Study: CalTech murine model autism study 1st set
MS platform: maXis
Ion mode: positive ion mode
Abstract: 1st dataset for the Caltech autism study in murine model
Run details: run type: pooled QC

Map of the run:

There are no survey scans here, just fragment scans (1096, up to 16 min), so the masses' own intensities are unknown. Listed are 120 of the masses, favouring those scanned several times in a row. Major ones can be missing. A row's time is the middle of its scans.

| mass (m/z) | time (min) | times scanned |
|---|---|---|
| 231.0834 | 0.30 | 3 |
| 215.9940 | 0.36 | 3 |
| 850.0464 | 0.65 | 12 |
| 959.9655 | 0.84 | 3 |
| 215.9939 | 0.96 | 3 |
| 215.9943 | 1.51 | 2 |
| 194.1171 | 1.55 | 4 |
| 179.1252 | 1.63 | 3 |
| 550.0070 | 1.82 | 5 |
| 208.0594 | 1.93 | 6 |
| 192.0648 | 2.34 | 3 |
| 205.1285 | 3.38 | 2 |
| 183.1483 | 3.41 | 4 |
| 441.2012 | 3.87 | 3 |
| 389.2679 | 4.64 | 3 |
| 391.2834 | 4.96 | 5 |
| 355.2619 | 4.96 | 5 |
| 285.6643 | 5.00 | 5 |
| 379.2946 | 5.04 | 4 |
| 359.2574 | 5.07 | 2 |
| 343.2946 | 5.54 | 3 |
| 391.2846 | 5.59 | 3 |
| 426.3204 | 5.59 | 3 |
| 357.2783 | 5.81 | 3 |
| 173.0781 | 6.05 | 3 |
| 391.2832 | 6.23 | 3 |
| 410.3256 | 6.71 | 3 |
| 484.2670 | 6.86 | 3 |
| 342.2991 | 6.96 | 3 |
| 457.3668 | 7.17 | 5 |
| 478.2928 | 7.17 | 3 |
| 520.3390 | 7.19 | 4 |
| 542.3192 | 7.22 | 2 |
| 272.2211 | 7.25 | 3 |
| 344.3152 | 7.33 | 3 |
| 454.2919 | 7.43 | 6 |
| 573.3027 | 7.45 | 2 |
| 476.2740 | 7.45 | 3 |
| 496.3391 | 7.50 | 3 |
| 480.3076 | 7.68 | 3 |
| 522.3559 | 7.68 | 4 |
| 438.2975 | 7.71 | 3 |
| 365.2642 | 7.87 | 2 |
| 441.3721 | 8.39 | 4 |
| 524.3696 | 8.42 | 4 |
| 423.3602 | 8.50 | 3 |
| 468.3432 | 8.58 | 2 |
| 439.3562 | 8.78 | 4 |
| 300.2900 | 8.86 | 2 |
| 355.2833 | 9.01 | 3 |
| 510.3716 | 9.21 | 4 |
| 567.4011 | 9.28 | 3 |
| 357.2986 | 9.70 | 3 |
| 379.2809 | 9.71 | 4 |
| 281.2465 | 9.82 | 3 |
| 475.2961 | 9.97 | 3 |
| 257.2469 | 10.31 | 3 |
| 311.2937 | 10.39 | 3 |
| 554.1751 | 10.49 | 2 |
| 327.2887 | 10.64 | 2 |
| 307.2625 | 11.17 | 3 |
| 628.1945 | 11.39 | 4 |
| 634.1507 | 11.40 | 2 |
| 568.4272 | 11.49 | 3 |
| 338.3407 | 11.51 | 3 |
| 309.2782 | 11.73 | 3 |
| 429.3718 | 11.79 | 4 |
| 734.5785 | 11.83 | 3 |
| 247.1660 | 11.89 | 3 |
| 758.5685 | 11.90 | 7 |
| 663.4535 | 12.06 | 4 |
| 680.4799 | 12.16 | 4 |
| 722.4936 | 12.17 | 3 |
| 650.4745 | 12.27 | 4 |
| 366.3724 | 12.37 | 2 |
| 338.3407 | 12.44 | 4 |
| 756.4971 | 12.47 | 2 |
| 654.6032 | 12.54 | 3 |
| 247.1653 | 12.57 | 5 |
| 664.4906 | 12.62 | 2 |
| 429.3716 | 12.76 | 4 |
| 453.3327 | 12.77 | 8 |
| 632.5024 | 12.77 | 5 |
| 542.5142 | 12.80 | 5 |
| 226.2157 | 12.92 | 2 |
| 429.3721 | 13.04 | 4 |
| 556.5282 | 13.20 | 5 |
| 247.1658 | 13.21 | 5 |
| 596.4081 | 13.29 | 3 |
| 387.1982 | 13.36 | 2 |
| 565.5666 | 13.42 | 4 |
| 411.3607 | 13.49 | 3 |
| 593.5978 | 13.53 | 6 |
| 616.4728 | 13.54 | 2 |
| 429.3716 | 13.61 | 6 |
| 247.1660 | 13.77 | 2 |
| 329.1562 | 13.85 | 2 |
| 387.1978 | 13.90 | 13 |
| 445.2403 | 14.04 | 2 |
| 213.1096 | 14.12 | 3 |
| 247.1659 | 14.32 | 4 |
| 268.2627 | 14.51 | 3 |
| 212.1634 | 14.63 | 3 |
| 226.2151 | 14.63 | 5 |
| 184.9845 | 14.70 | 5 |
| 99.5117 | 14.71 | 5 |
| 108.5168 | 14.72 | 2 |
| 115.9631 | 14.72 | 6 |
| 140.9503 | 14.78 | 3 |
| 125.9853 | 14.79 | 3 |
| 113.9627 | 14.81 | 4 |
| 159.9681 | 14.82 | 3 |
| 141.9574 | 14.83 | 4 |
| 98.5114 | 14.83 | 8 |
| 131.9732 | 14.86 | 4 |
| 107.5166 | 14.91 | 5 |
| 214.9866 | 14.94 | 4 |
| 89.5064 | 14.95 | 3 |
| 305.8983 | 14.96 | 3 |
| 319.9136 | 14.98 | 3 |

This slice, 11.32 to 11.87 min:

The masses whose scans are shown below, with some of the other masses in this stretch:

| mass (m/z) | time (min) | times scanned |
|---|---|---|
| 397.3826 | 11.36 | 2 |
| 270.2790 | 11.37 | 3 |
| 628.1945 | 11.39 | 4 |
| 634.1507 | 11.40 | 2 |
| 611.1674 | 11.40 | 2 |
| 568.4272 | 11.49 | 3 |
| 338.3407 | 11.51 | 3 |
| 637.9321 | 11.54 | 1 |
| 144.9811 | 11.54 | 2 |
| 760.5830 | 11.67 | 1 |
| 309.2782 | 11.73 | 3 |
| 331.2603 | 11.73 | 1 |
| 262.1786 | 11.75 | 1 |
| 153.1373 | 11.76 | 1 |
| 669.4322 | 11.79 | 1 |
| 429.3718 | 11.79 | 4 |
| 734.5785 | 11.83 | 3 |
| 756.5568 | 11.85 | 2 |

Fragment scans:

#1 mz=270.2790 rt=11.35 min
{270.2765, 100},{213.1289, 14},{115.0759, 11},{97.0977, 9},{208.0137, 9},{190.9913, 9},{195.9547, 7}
Best ion formula, uncertain: C17H36NO+.

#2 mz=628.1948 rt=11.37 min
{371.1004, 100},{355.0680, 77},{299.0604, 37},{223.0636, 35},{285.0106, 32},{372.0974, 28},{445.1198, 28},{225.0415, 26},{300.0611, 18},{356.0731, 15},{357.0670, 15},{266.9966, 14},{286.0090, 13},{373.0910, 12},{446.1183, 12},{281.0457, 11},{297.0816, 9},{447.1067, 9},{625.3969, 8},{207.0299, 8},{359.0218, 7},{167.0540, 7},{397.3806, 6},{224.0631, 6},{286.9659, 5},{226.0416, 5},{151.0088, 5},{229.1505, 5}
Reads as siloxane background ion. Confidence 0.95.

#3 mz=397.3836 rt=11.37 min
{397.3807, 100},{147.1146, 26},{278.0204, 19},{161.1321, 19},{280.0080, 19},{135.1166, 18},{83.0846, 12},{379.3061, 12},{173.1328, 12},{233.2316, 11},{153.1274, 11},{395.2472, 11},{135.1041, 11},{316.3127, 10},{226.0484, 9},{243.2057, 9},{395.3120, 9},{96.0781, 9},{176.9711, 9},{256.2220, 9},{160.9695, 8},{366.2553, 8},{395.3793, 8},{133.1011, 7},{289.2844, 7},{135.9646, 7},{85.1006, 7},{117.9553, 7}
Ion formula C29H49+; adduct and structure open. This scan alone may not settle the call.

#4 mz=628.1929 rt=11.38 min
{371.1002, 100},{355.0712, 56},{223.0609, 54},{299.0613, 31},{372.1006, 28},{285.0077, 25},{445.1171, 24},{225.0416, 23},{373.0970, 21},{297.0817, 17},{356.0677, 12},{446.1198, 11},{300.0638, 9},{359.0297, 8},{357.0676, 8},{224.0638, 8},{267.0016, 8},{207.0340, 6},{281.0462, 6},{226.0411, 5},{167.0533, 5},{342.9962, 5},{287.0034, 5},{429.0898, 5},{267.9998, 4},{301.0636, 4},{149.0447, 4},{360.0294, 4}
Reads as siloxane background ion. Confidence 0.95.

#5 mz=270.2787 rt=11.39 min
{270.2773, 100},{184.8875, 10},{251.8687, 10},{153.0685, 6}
Best ion formula, uncertain: C17H36NO+.

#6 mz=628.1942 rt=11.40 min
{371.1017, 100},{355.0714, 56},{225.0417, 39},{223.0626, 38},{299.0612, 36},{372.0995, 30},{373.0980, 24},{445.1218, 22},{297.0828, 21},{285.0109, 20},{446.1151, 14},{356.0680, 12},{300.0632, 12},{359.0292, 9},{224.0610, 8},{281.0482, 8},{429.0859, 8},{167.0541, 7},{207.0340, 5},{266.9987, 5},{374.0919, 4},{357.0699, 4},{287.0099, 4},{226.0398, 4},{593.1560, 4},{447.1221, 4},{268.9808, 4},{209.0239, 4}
Reads as siloxane background ion. Confidence 0.95.

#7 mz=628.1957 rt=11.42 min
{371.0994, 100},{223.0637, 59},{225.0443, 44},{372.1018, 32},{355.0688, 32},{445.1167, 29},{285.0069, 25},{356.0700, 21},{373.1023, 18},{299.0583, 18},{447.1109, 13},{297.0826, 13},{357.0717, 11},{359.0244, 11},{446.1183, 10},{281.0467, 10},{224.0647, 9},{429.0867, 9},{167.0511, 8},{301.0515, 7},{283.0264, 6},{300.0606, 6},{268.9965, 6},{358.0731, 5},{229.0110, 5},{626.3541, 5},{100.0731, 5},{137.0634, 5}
Reads as siloxane background ion. This scan alone may not settle the call. Confidence 0.93.

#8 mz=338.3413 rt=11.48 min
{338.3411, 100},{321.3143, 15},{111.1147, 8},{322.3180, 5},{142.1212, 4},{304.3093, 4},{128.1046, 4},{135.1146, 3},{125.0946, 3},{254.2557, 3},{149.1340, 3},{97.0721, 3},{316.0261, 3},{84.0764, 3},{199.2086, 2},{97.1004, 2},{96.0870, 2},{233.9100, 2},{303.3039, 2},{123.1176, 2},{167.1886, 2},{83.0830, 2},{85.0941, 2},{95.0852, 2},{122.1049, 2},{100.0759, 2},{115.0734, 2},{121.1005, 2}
C22H44NO+; most likely C22H43NO as [M+H]+. No structure assigned.

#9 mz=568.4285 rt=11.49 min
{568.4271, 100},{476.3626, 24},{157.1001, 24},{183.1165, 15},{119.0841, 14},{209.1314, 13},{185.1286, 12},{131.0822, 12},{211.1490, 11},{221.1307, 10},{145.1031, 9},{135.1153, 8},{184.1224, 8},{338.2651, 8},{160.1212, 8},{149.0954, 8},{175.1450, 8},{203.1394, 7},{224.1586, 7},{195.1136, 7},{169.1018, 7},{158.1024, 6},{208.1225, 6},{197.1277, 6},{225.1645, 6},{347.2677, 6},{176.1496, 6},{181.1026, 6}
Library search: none. Formula: undetermined.

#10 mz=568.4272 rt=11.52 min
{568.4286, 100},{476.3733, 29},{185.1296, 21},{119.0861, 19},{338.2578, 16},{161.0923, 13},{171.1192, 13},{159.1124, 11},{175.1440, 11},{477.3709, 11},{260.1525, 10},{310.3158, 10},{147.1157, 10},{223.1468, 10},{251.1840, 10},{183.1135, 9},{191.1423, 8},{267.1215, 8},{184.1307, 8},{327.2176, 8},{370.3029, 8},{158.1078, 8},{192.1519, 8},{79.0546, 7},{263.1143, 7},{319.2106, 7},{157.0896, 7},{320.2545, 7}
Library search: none. Formula: undetermined.

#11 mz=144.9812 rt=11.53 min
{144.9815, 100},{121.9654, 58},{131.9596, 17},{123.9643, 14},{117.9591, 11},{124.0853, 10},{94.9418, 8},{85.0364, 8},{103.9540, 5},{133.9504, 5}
Reads as inorganic or metal-containing ion. Confidence 0.80.

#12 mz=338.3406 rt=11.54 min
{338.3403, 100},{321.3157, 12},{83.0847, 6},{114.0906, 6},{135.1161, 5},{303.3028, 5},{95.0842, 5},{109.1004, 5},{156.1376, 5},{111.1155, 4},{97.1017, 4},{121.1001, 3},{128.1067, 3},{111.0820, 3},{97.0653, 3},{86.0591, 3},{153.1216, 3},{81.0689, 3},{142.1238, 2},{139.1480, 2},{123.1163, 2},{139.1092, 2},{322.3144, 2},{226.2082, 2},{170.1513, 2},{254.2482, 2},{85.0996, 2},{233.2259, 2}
C22H44NO+; most likely C22H43NO as [M+H]+. No structure assigned. Confidence 0.96. Likely class: Fatty Acyls.
Peak assignments: m/z 338.3403 C22H44NO+ (precursor) | m/z 321.3157 C22H41O+ loss of NH3 | m/z 303.3028 C22H39+ loss of H2O + NH3 | m/z 254.2482 C16H32NO+ loss of C6H12 | m/z 156.1376 C9H18NO+ loss of C13H26 | m/z 139.1480 C10H19+ loss of C12H25NO | m/z 135.1161 C10H15+ | m/z 128.1067 C7H14NO+ | m/z 123.1163 C9H15+ | m/z 121.1001 C9H13+ | m/z 114.0906 C6H12NO+ | m/z 111.1155 C8H15+ | m/z 109.1004 C8H13+ | m/z 97.1017 C7H13+ | m/z 97.0653 C6H9O+ | m/z 95.0842 C7H11+ | m/z 86.0591 C4H8NO+ | m/z 83.0847 C6H11+ | m/z 81.0689 C6H9+

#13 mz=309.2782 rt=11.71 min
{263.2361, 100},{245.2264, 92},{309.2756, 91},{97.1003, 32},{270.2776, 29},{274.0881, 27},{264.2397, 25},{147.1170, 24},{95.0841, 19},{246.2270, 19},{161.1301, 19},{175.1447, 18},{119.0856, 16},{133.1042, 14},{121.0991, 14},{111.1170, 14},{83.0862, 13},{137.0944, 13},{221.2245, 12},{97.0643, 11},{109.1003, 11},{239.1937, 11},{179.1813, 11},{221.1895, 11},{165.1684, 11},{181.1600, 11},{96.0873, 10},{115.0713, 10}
Tentatively the lipid FA 18:2 ethyl ester (C20H36O2, [M+H]+). Confidence 0.51.
Peak assignments: m/z 309.2756 C20H37O2+ (precursor) | m/z 263.2361 C18H31O+ loss of C2H6O | m/z 245.2264 C18H29+ | m/z 221.2245 C16H29+ loss of C4H8O2 | m/z 221.1895 C15H25O+ loss of C5H12O | m/z 147.1170 C11H15+ | m/z 137.0944 C9H13O+ loss of C11H24O | m/z 119.0856 C9H11+ | m/z 111.1170 C8H15+ loss of C12H22O2 | m/z 109.1003 C8H13+ | m/z 97.1003 C7H13+ | m/z 97.0643 C6H9O+ | m/z 95.0841 C7H11+ | m/z 83.0862 C6H11+

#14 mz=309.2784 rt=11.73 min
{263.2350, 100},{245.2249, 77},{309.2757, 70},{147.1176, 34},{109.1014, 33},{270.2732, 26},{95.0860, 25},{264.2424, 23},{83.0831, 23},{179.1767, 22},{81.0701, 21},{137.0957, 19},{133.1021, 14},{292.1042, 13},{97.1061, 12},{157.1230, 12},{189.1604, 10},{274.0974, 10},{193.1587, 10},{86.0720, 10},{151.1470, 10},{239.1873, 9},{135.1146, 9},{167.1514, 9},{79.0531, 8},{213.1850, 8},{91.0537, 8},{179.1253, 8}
C20H37O2+; most likely C20H36O2 as [M+H]+. No structure assigned. Confidence 0.75.
Peak assignments: m/z 309.2757 C20H37O2+ (precursor) | m/z 263.2350 C18H31O+ loss of C2H6O | m/z 245.2249 C18H29+ | m/z 213.1850 C13H25O2+ loss of C7H12 | m/z 193.1587 C13H21O+ loss of C7H16O | m/z 151.1470 C11H19+ loss of C9H18O2 | m/z 137.0957 C9H13O+ loss of C11H24O | m/z 109.1014 C8H13+ | m/z 95.0860 C7H11+ | m/z 91.0537 C7H7+ | m/z 81.0701 C6H9+ | m/z 79.0531 C6H7+

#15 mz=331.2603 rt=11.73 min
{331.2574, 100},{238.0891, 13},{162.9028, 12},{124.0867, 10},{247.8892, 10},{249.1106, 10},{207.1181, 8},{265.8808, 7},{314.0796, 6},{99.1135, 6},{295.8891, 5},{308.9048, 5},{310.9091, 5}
Elutes with scan 13, and the two masses fit one molecule, C20H36O2, as [M+H]+ there and [M+Na]+ here. So this ion is probably C20H36NaO2+.

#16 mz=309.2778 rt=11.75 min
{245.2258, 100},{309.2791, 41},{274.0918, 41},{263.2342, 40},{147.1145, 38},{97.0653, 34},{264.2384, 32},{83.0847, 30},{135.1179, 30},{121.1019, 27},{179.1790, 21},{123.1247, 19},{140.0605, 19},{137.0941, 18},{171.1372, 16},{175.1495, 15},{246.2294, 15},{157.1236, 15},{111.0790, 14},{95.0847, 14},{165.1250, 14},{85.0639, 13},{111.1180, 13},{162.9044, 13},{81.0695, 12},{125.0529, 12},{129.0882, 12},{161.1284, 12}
C20H37O2+; most likely C20H36O2 as [M+H]+. No structure assigned.

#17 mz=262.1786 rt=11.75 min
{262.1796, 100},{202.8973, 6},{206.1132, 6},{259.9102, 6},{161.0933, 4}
Best ion formula, uncertain: C16H24NO2+. This scan alone may not settle the call.

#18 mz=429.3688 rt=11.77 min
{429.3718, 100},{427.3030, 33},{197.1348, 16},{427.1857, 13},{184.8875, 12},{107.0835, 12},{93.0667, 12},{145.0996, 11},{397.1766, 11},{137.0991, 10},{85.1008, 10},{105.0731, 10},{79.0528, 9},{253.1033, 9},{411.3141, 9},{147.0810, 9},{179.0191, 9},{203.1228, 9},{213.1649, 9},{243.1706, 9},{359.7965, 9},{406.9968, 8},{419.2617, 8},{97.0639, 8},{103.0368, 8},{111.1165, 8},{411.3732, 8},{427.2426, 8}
Best ion formula, uncertain: C29H49O2+. This scan alone may not settle the call.

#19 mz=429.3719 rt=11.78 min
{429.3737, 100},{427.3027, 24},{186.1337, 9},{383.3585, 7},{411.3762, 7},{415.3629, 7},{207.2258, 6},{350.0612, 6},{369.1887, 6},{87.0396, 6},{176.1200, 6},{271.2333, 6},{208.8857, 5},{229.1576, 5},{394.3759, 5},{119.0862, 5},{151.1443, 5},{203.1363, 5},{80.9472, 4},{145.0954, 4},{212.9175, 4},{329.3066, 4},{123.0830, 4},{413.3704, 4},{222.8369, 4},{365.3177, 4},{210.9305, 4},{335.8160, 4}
Best ion formula, uncertain: C29H49O2+.

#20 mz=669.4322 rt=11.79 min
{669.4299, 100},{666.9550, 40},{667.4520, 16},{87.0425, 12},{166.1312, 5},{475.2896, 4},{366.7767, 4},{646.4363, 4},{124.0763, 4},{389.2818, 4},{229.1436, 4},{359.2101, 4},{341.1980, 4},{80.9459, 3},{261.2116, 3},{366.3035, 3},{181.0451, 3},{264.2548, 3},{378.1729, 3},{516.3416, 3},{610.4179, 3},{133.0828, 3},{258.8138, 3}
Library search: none. Formula: undetermined.

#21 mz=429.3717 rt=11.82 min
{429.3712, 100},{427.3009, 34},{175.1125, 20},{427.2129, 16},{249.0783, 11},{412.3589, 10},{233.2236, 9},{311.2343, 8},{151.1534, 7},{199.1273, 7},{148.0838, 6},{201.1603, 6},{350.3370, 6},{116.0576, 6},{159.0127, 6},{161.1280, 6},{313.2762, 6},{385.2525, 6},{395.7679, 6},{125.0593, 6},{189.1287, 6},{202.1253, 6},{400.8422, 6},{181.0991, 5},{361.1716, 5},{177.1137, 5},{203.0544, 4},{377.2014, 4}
Best ion formula, uncertain: C29H49O2+.

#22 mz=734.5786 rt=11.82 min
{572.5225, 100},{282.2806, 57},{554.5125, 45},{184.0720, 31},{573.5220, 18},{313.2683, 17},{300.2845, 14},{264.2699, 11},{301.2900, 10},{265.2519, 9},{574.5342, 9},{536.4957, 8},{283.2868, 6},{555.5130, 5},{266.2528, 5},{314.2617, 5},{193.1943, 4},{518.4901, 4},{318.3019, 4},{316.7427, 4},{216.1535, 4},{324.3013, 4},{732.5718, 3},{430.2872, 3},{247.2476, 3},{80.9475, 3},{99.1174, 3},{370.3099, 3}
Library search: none. Formula: undetermined. Precursor loses C6H10O5 to 572.5225, C6H12O6 to 554.5125.

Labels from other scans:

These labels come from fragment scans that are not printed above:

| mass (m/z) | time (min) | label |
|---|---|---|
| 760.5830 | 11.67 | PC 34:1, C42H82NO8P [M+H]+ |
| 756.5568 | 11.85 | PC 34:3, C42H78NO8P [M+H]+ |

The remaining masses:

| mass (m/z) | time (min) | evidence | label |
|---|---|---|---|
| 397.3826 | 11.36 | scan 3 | probably C29H49+ |
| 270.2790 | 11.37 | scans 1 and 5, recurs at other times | tentatively C17H36NO+ (perhaps background, or a peak's tail) |
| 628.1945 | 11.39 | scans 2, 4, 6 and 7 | probably a siloxane background ion |
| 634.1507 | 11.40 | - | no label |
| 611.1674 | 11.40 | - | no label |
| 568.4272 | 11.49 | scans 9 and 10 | no label |
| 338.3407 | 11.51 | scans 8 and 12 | probably C22H43NO [M+H]+ |
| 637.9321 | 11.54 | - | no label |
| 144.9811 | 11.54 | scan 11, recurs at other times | probably an inorganic or metal-containing ion (perhaps background, or a peak's tail) |
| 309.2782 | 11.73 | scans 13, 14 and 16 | tentatively FA 18:2 ethyl ester, C20H36O2 [M+H]+ |
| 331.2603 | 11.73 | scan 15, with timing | probably [M+Na]+ of the molecule that gives 309.2782 (tentatively FA 18:2 ethyl ester) |
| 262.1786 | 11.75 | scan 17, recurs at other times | tentatively C16H24NO2+ (perhaps background, or a peak's tail) |
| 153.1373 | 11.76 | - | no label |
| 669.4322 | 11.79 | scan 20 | no label |
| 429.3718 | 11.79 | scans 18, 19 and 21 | tentatively C29H49O2+ |
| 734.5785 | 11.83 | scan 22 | no label |

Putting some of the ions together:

- At 11.73 min, 2 masses probably come from one molecule, tentatively FA 18:2 ethyl ester (C20H36O2): 309.2782 [M+H]+ and 331.2603 [M+Na]+.